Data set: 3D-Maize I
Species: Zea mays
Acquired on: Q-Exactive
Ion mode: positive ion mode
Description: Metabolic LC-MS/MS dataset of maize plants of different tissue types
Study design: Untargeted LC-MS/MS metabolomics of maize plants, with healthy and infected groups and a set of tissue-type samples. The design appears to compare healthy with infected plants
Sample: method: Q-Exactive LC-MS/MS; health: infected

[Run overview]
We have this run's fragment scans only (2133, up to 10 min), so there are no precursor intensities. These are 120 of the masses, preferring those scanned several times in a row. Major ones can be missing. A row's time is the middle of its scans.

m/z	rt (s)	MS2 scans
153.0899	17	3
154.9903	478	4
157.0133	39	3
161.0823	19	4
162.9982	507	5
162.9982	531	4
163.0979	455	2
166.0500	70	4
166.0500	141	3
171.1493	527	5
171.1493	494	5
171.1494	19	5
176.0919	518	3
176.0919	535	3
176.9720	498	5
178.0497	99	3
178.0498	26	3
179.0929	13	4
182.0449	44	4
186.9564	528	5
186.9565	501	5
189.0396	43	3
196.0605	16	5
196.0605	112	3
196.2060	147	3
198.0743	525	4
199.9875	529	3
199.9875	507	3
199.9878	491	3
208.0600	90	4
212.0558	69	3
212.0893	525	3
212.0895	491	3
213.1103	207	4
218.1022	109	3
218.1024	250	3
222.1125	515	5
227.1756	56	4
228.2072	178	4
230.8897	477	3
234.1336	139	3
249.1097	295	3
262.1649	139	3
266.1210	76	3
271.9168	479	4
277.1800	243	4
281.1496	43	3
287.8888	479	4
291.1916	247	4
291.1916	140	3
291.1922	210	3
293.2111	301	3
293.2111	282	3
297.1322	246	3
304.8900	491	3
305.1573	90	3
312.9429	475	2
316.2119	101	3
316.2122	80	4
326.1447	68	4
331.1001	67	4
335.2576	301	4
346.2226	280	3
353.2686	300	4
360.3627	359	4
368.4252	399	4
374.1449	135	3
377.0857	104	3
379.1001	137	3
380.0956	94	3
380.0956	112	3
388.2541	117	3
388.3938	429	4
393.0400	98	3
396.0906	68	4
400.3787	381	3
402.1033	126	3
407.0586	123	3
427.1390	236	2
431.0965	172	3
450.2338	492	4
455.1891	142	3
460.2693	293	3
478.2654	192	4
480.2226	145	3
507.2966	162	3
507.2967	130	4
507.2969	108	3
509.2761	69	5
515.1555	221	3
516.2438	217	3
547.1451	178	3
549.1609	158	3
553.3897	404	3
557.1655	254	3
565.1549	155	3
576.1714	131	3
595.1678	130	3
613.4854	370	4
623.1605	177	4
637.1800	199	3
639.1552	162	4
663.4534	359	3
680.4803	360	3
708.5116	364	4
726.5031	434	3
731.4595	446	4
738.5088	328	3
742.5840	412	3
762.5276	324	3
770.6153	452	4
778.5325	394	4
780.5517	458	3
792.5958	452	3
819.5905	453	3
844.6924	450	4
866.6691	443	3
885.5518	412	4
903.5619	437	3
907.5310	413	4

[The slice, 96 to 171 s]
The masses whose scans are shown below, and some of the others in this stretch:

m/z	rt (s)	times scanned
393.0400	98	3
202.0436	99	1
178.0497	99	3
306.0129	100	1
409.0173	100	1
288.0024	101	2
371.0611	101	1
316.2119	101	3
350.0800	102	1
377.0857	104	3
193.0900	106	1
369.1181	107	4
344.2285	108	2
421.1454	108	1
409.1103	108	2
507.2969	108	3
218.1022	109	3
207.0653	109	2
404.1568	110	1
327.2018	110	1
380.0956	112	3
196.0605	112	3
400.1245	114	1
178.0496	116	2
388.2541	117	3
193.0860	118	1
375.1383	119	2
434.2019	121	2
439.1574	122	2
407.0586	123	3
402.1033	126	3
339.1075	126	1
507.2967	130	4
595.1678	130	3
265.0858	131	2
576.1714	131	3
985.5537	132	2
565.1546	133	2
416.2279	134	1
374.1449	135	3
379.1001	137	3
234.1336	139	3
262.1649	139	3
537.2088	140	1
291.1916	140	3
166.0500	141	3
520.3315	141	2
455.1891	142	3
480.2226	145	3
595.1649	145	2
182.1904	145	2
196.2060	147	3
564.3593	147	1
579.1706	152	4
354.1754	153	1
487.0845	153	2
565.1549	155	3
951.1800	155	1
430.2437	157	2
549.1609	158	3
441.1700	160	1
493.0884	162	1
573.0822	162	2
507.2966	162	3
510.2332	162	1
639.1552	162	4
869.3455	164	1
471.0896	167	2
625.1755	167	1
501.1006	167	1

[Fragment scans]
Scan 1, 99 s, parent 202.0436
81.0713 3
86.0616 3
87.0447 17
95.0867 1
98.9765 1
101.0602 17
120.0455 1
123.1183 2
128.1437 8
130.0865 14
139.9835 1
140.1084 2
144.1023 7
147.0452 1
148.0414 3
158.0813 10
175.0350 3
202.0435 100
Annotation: No confident formula. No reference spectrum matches.

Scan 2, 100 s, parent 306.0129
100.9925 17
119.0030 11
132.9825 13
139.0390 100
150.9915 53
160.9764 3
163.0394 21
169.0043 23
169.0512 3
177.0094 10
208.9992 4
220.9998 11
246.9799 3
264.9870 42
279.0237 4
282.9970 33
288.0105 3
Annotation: Probably not a sample metabolite as such: calcium adduct ion, CaC9H11N2O6Na+. Estimated probability 0.63.

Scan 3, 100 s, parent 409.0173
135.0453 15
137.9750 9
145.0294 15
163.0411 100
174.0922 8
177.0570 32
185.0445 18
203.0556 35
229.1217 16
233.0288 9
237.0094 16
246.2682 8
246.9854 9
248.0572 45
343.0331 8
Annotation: Ion formula probably C15H14KO11+. Another ion of the same compound would help confirm this.

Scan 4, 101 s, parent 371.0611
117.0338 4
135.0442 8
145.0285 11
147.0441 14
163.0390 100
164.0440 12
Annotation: Ion C15H15O11+, likely [M+H]+ of C15H14O11; structure open. Estimated probability 0.98.
Peaks: 163.0390 = C9H7O3+; 147.0441 = C9H7O2+; 145.0285 = C9H5O2+; 135.0442 = C8H7O2+
Chance of each structure for C15H14O11 [M+H]+: 2-O-Caffeoylhydroxycitric acid, O=C(O)CC(O)(C(=O)O)C(OC(=O)C=Cc1ccc(O)c(O)c1)C(=O)O 17%; none of these 83%

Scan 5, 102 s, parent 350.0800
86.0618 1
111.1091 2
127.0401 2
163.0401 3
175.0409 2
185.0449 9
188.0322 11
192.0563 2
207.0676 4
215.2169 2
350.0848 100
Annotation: No confident formula. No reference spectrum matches.

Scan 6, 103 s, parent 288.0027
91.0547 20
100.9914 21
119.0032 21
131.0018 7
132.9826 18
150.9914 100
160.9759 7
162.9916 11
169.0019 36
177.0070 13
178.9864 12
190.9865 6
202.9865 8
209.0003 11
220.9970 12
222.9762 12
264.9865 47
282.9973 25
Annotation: Probably not a sample metabolite as such: calcium adduct ion, CaC9H9N2O5Na+. Estimated probability 0.73.

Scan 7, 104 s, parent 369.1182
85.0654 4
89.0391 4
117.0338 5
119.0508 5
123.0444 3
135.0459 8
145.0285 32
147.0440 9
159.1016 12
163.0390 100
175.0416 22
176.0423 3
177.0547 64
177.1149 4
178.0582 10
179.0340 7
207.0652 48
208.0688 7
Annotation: Ion C17H21O9+, likely [M+H]+ of C17H20O9; structure open. Estimated probability 0.97.
Peaks: 207.0652 = C11H11O4+ loss of C6H10O5; 179.0340 = C9H7O4+ loss of C8H14O5; 177.0547 = C10H9O3+ loss of C7H12O6; 163.0390 = C9H7O3+; 159.1016 = C8H15O3+; 147.0440 = C9H7O2+; 145.0285 = C9H5O2+; 117.0338 = C8H5O+; 85.0654 = C5H9O+
Chance of each structure for C17H20O9 [M+H]+: 4-Feruloylquinic acid, COc1cc(C=CC(=O)OC2C(O)CC(O)(C(=O)O)CC2O)ccc1O 9%; 3-O-Feruloylquinic acid, COc1cc(C=CC(=O)OC2CC(O)(C(=O)O)CC(O)C2O)ccc1O 8%; COc1ccc(C=CC(=O)OC2C(O)CC(O)(C(=O)O)CC2O)cc1O 3%; none of these 80%

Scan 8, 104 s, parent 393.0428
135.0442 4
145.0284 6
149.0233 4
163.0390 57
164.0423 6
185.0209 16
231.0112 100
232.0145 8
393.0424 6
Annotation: Tentatively 2-O-Caffeoylhydroxycitric acid, O=C(O)CC(O)(C(=O)O)C(OC(=O)C=Cc1ccc(O)c(O)c1)C(=O)O (C15H14O11, [M+Na]+). Estimated probability 0.59.
Peaks: 393.0424 = C15H14NaO11+ precursor; 231.0112 = C6H8NaO8+ loss of C9H6O3; 185.0209 = C9H6NaO3+; 163.0390 = C9H7O3+; 145.0284 = C9H5O2+; 135.0442 = C8H7O2+
Chance of each structure for C15H14O11 [M+Na]+: 2-O-Caffeoylhydroxycitric acid, O=C(O)CC(O)(C(=O)O)C(OC(=O)C=Cc1ccc(O)c(O)c1)C(=O)O 59%; none of these 41%

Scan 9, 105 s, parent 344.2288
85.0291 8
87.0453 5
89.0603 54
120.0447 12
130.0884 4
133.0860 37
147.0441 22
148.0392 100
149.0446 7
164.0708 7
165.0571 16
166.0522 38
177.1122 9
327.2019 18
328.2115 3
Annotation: The ion is C14H34NO8+. A better scan would help confirm this.

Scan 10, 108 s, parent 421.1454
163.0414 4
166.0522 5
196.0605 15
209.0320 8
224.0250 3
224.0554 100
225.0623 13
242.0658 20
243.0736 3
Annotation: Ion C16H25N2O11+, likely [M+NH4]+ of C16H21NO11; structure open. Estimated probability 0.98.
Peaks: 242.0658 = C10H12NO6+ loss of C6H13NO5; 224.0554 = C10H10NO5+ loss of C6H15NO6; 196.0605 = C9H10NO4+

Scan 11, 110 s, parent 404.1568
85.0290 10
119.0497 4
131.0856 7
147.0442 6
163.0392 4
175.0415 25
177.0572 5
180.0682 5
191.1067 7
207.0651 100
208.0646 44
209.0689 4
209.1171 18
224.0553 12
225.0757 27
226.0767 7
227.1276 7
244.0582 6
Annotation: The ion is C17H26NO10+. Estimated probability 0.98.
Peaks: 227.1276 = C12H19O4+ loss of C5H7NO6; 225.0757 = C11H13O5+ loss of C6H13NO5; 224.0553 = C10H10NO5+ loss of C7H16O5; 209.1171 = C12H17O3+ loss of C5H9NO7; 207.0651 = C11H11O4+ loss of C6H15NO6; 191.1067 = C12H15O2+; 163.0392 = C9H7O3+; 147.0442 = C9H7O2+; 131.0856 = C10H11+; 119.0497 = C8H7O+; 85.0290 = C4H5O2+

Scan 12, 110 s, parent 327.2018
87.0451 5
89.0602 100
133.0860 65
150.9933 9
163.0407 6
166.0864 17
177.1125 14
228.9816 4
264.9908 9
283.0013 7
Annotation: Likely heptaethylene glycol, OCCOCCOCCOCCOCCOCCOCCO (C14H30O8, [M+H]+). Estimated probability 0.79. Likely class: Organooxygen compounds. A better scan would help confirm this.
Peaks: 177.1125 = C8H17O4+ loss of C6H14O4; 133.0860 = C6H13O3+ loss of C8H18O5; 89.0602 = C4H9O2+; 87.0451 = C4H7O2+
Chance of each structure for C14H30O8 [M+H]+: heptaethylene glycol, OCCOCCOCCOCCOCCOCCOCCO 79%; none of these 21%

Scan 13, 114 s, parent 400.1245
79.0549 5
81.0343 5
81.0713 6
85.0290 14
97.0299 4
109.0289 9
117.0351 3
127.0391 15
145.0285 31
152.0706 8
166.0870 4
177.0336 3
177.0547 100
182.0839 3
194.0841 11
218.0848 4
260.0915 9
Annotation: The ion is C17H22NO10+. Estimated probability 0.98.
Peaks: 260.0915 = C14H14NO4+ loss of C3H8O6; 177.0547 = C10H9O3+; 166.0870 = C9H12NO2+; 152.0706 = C8H10NO2+; 145.0285 = C9H5O2+; 127.0391 = C6H7O3+; 109.0289 = C6H5O2+; 85.0290 = C4H5O2+; 81.0343 = C5H5O+; 79.0549 = C6H7+

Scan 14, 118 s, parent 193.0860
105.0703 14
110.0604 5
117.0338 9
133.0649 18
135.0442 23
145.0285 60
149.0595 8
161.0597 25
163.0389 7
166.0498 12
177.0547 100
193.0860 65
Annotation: The ion is C11H13O3+. Estimated probability 1.00.
Peaks: 193.0860 = C11H13O3+ precursor; 177.0547 = C10H9O3+ loss of CH4; 163.0389 = C9H7O3+ loss of C2H6; 161.0597 = C10H9O2+ loss of CH4O; 149.0595 = C9H9O2+ loss of C2H4O; 145.0285 = C9H5O2+; 135.0442 = C8H7O2+ loss of C3H6O; 133.0649 = C9H9O+ loss of C2H4O2; 117.0338 = C8H5O+ loss of C3H8O2; 105.0703 = C8H9+ loss of C3H4O3

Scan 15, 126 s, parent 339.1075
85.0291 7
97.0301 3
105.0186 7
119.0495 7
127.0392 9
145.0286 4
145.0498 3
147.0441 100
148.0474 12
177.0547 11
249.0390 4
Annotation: The ion is C16H19O8+. Estimated probability 0.99.
Peaks: 249.0390 = C12H9O6+ loss of C4H10O2; 177.0547 = C10H9O3+ loss of C6H10O5; 147.0441 = C9H7O2+ loss of C7H12O6; 127.0392 = C6H7O3+; 119.0495 = C8H7O+; 105.0186 = C3H5O4+; 85.0291 = C4H5O2+

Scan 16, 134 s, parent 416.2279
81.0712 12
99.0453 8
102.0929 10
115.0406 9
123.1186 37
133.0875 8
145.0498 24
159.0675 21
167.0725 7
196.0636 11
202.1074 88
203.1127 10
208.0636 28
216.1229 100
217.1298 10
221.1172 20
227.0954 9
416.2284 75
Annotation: Ion C20H34NO8+, likely [M+H]+ of C20H33NO8; structure open. Estimated probability 0.92.
Peaks: 416.2284 = C20H34NO8+ precursor; 221.1172 = C13H17O3+ loss of C7H17NO5; 216.1229 = C10H18NO4+; 202.1074 = C9H16NO4+; 159.0675 = C10H9NO+•; 145.0498 = C6H9O4+; 99.0453 = C5H7O2+

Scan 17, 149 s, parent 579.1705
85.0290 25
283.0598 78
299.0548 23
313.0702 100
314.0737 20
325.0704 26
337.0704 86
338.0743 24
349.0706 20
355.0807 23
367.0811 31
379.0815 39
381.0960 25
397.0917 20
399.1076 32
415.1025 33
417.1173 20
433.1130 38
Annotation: The ion is C27H31O14+. Estimated probability 1.00.
Peaks: 433.1130 = C21H21O10+ loss of C6H10O4; 417.1173 = C21H21O9+ loss of C6H10O5; 415.1025 = C21H19O9+ loss of C6H12O5; 399.1076 = C21H19O8+ loss of C6H12O6; 397.0917 = C21H17O8+ loss of C6H14O6; 381.0960 = C21H17O7+ loss of C6H14O7; 367.0811 = C20H15O7+; 355.0807 = C19H15O7+; 337.0704 = C19H13O6+; 325.0704 = C18H13O6+; 313.0702 = C17H13O6+; 299.0548 = C16H11O6+; 283.0598 = C16H11O5+; 85.0290 = C4H5O2+

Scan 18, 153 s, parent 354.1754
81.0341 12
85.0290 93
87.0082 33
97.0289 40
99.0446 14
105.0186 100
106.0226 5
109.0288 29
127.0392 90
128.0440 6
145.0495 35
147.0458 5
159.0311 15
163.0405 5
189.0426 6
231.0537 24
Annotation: Ion C14H28NO9+, likely [M+NH4]+ of C14H24O9; structure open. Estimated probability 1.00. Likely class: Fatty Acyls.
Peaks: 159.0311 = C9H5NO2+•; 145.0495 = C6H9O4+; 127.0392 = C6H7O3+; 109.0288 = C6H5O2+; 105.0186 = C3H5O4+; 99.0446 = C5H7O2+; 97.0289 = C5H5O2+; 87.0082 = C3H3O3+; 85.0290 = C4H5O2+; 81.0341 = C5H5O+
Chance of each structure for C14H24O9 [M+NH4]+: CC(C)CCOC1OC(COC(=O)CC(=O)O)C(O)C(O)C1O (in silico) 7%; CCCCCOC1OC(COC(=O)CC(=O)O)C(O)C(O)C1O (in silico) 5%; none of these 88%

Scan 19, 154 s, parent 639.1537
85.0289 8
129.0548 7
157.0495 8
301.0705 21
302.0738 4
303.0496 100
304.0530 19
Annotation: The ion is C28H31O17+. Estimated probability 1.00. Likely class: Flavonoids.
Peaks: 303.0496 = C15H11O7+; 301.0705 = C16H13O6+; 157.0495 = C7H9O4+; 129.0548 = C6H9O3+; 85.0289 = C4H5O2+

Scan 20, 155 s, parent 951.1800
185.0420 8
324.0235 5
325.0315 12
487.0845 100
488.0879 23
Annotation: The ion is C42H40NaO24+. Estimated probability 0.98. Likely class: Flavonoids.
Peaks: 325.0315 = C15H10NaO7+; 185.0420 = C6H10NaO5+

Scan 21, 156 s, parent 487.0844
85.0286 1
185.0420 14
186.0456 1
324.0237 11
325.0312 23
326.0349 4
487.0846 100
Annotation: The ion is C21H20NaO12+. Estimated probability 1.00. Likely class: Flavonoids.
Peaks: 487.0846 = C21H20NaO12+ precursor; 325.0312 = C15H10NaO7+ loss of C6H10O5; 324.0237 = C15H9NaO7+•; 185.0420 = C6H10NaO5+

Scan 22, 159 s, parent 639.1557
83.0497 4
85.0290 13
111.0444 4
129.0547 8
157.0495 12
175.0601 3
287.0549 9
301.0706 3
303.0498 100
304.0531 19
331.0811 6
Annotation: The ion is C28H31O17+. Estimated probability 1.00. Likely class: Flavonoids.
Peaks: 331.0811 = C17H15O7+; 303.0498 = C15H11O7+; 287.0549 = C15H11O6+; 157.0495 = C7H9O4+; 129.0547 = C6H9O3+; 111.0444 = C6H7O2+; 85.0290 = C4H5O2+; 83.0497 = C5H7O+

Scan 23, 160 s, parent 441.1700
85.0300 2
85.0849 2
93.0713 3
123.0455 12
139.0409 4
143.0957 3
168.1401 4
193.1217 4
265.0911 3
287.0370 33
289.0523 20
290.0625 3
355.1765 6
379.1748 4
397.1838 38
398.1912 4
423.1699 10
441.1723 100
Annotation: Ion C19H30NaO10+, likely [M+Na]+ of C19H30O10; structure open. Estimated probability 0.93.
Peaks: 441.1723 = C19H30NaO10+ precursor; 397.1838 = C18H30NaO8+ loss of CO2; 379.1748 = C18H28NaO7+ loss of CH2O3; 355.1765 = C18H27O7+ loss of CH3NaO3; 289.0523 = C9H14NaO9+ loss of C10H16O; 287.0370 = C9H12NaO9+ loss of C10H18O; 265.0911 = C8H18NaO8+ loss of C11H12O2
Chance of each structure for C19H30O10 [M+Na]+: CC(C)C1=CC(OC2OC(COC(=O)CC(=O)O)C(O)C(O)C2O)C(C)(O)CC1 9%; C=CC(C)(O)CCC=C(C)COC1OC(COC(=O)CC(=O)O)C(O)C(O)C1O (in silico) 4%; none of these 87%

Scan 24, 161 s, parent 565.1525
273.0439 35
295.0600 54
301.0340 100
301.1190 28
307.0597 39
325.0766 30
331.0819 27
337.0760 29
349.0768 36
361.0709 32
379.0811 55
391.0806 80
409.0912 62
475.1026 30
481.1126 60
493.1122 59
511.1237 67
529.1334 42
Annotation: [M+H]+ of C26H28O14: Schaftoside, O=c1cc(-c2ccc(O)cc2)oc2c(C3OCC(O)C(O)C3O)c(O)c(C3OC(CO)C(O)C(O)C3O)c(O)c12, or an isomer much like it. Estimated probability 0.97.
Peaks: 529.1334 = C26H25O12+ loss of 2 H2O; 511.1237 = C26H23O11+ loss of 3 H2O; 493.1122 = C26H21O10+; 481.1126 = C25H21O10+; 475.1026 = C26H19O9+; 349.0768 = C13H17O11+; 337.0760 = C12H17O11+; 331.0819 = C17H15O7+; 325.0766 = C11H17O11+; 307.0597 = C18H11O5+; 301.0340 = C15H9O7+; 295.0600 = C17H11O5+
Chance of each structure for C26H28O14 [M+H]+: Schaftoside, O=c1cc(-c2ccc(O)cc2)oc2c(C3OCC(O)C(O)C3O)c(O)c(C3OC(CO)C(O)C(O)C3O)c(O)c12 12%; Isoschaftoside, O=c1cc(-c2ccc(O)cc2)oc2c(C3OC(CO)C(O)C(O)C3O)c(O)c(C3OCC(O)C(O)C3O)c(O)c12 8%; O=c1c(C2OCC(O)C(O)C2O)c(-c2ccc(O)cc2)oc2cc(O)c(C3OC(CO)C(O)C(O)C3O)c(O)c12 4%; none of these 76%

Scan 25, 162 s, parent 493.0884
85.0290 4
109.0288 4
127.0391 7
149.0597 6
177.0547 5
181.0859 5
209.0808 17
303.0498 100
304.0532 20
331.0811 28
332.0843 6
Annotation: Ranked ion formulas (unconfirmed): C27H18NaO8+ 0.15. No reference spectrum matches.

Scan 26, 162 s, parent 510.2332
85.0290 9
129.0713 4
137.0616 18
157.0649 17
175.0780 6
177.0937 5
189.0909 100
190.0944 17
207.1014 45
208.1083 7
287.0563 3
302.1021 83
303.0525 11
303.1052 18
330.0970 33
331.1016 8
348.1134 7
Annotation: The ion is C25H36NO10+. Estimated probability 1.00.
Peaks: 330.0970 = C14H18O9+•; 302.1021 = C16H16NO5+; 207.1014 = C12H15O3+; 189.0909 = C12H13O2+; 157.0649 = C11H9O+; 85.0290 = C4H5O2+

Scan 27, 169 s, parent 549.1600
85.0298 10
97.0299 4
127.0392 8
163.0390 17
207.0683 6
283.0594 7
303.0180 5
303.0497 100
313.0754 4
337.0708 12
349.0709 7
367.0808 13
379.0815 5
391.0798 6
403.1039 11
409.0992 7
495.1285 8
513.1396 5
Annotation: Ion C26H29O13+, likely [M+H]+ of C26H28O13; structure open. Estimated probability 0.96.
Peaks: 513.1396 = C26H25O11+ loss of 2 H2O; 495.1285 = C26H23O10+ loss of 3 H2O; 409.0992 = C15H21O13+ loss of C11H8; 403.1039 = C20H19O9+ loss of C6H10O4; 367.0808 = C20H15O7+ loss of C6H14O6; 337.0708 = C19H13O6+; 303.0497 = C15H11O7+; 283.0594 = C16H11O5+; 163.0390 = C9H7O3+; 127.0392 = C6H7O3+

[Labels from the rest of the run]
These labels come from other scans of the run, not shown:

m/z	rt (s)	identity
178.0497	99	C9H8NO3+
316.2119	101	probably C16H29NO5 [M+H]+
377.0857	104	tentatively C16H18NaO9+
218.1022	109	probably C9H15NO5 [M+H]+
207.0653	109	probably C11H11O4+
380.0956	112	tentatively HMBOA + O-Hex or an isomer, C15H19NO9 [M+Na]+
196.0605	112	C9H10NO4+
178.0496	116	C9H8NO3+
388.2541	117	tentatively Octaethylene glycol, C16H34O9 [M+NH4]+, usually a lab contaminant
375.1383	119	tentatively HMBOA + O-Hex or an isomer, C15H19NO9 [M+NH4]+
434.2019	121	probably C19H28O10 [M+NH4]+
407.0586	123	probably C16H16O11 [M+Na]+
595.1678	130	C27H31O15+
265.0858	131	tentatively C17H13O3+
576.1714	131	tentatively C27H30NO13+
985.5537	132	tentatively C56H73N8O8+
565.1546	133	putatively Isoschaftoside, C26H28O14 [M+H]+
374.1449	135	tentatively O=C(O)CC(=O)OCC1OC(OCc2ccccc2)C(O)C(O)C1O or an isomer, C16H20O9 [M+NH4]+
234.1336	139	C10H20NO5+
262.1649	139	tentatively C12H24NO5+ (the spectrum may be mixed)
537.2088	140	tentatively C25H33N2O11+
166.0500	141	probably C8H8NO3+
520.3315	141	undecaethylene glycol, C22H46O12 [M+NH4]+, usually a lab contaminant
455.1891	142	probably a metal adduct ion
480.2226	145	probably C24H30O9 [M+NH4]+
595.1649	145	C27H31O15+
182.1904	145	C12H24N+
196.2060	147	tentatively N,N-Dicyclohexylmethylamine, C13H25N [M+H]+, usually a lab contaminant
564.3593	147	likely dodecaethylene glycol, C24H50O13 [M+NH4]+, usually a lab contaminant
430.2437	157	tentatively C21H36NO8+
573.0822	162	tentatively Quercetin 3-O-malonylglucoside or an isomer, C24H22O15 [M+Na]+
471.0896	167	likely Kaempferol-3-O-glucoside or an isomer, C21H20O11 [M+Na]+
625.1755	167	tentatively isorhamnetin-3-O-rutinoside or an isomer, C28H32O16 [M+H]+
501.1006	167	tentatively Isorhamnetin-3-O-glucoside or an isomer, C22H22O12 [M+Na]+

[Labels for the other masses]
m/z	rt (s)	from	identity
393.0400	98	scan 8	tentatively 2-O-Caffeoylhydroxycitric acid, C15H14O11 [M+Na]+
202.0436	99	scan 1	not assigned
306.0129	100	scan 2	probably a calcium adduct ion
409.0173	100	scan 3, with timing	probably [M+K]+ of the molecule that gives 371.0611 (C15H14O11)
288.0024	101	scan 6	probably a calcium adduct ion
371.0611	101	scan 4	probably C15H14O11 [M+H]+
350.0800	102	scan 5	not assigned
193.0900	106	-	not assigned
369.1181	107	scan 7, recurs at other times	probably C17H20O9 [M+H]+ (perhaps background, or a peak's tail)
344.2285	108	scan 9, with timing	probably [M+NH4]+ of the molecule that gives 327.2018 (likely heptaethylene glycol), usually a lab contaminant
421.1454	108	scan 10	probably C16H21NO11 [M+NH4]+
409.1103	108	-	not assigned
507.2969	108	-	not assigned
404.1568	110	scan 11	C17H26NO10+
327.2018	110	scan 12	likely heptaethylene glycol, C14H30O8 [M+H]+, usually a lab contaminant
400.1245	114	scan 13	C17H22NO10+
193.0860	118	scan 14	C11H13O3+
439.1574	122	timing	probably [M+Na]+ of the molecule that gives 434.2019 (C19H28O10)
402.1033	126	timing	probably [M+NH4]+ of the molecule that gives 407.0586 (C16H16O11)
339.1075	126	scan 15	C16H19O8+
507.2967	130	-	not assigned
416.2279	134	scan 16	probably C20H33NO8 [M+H]+
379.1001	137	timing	probably [M+Na]+ of the molecule that gives 374.1449 (tentatively O=C(O)CC(=O)OCC1OC(OCc2ccccc2)C(O)C(O)C1O or an isomer)
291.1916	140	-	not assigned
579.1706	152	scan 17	C27H31O14+
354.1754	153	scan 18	probably C14H24O9 [M+NH4]+
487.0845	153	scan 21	C21H20NaO12+
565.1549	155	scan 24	Schaftoside or an isomer, C26H28O14 [M+H]+
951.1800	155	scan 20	C42H40NaO24+
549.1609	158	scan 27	probably C26H28O13 [M+H]+
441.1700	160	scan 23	probably C19H30O10 [M+Na]+
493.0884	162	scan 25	not assigned
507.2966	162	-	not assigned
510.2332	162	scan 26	C25H36NO10+
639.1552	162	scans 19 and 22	C28H31O17+
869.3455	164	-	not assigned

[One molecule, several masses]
- At 101 s, 2 masses probably come from one molecule, C15H14O11: 371.0611 [M+H]+ and 409.0173 [M+K]+.
- At 110 s, 2 masses probably come from one molecule, likely heptaethylene glycol (C14H30O8), usually a lab contaminant: 327.2018 [M+H]+ and 344.2285 [M+NH4]+.
- At 121 s, 2 masses probably come from one molecule, C19H28O10: 434.2019 [M+NH4]+ and 439.1574 [M+Na]+.
- At 123 s, 2 masses probably come from one molecule, C16H16O11: 407.0586 [M+Na]+ and 402.1033 [M+NH4]+.
- At 135 s, 2 masses probably come from one molecule, tentatively O=C(O)CC(=O)OCC1OC(OCc2ccccc2)C(O)C(O)C1O or an isomer (C16H20O9): 374.1449 [M+NH4]+ and 379.1001 [M+Na]+.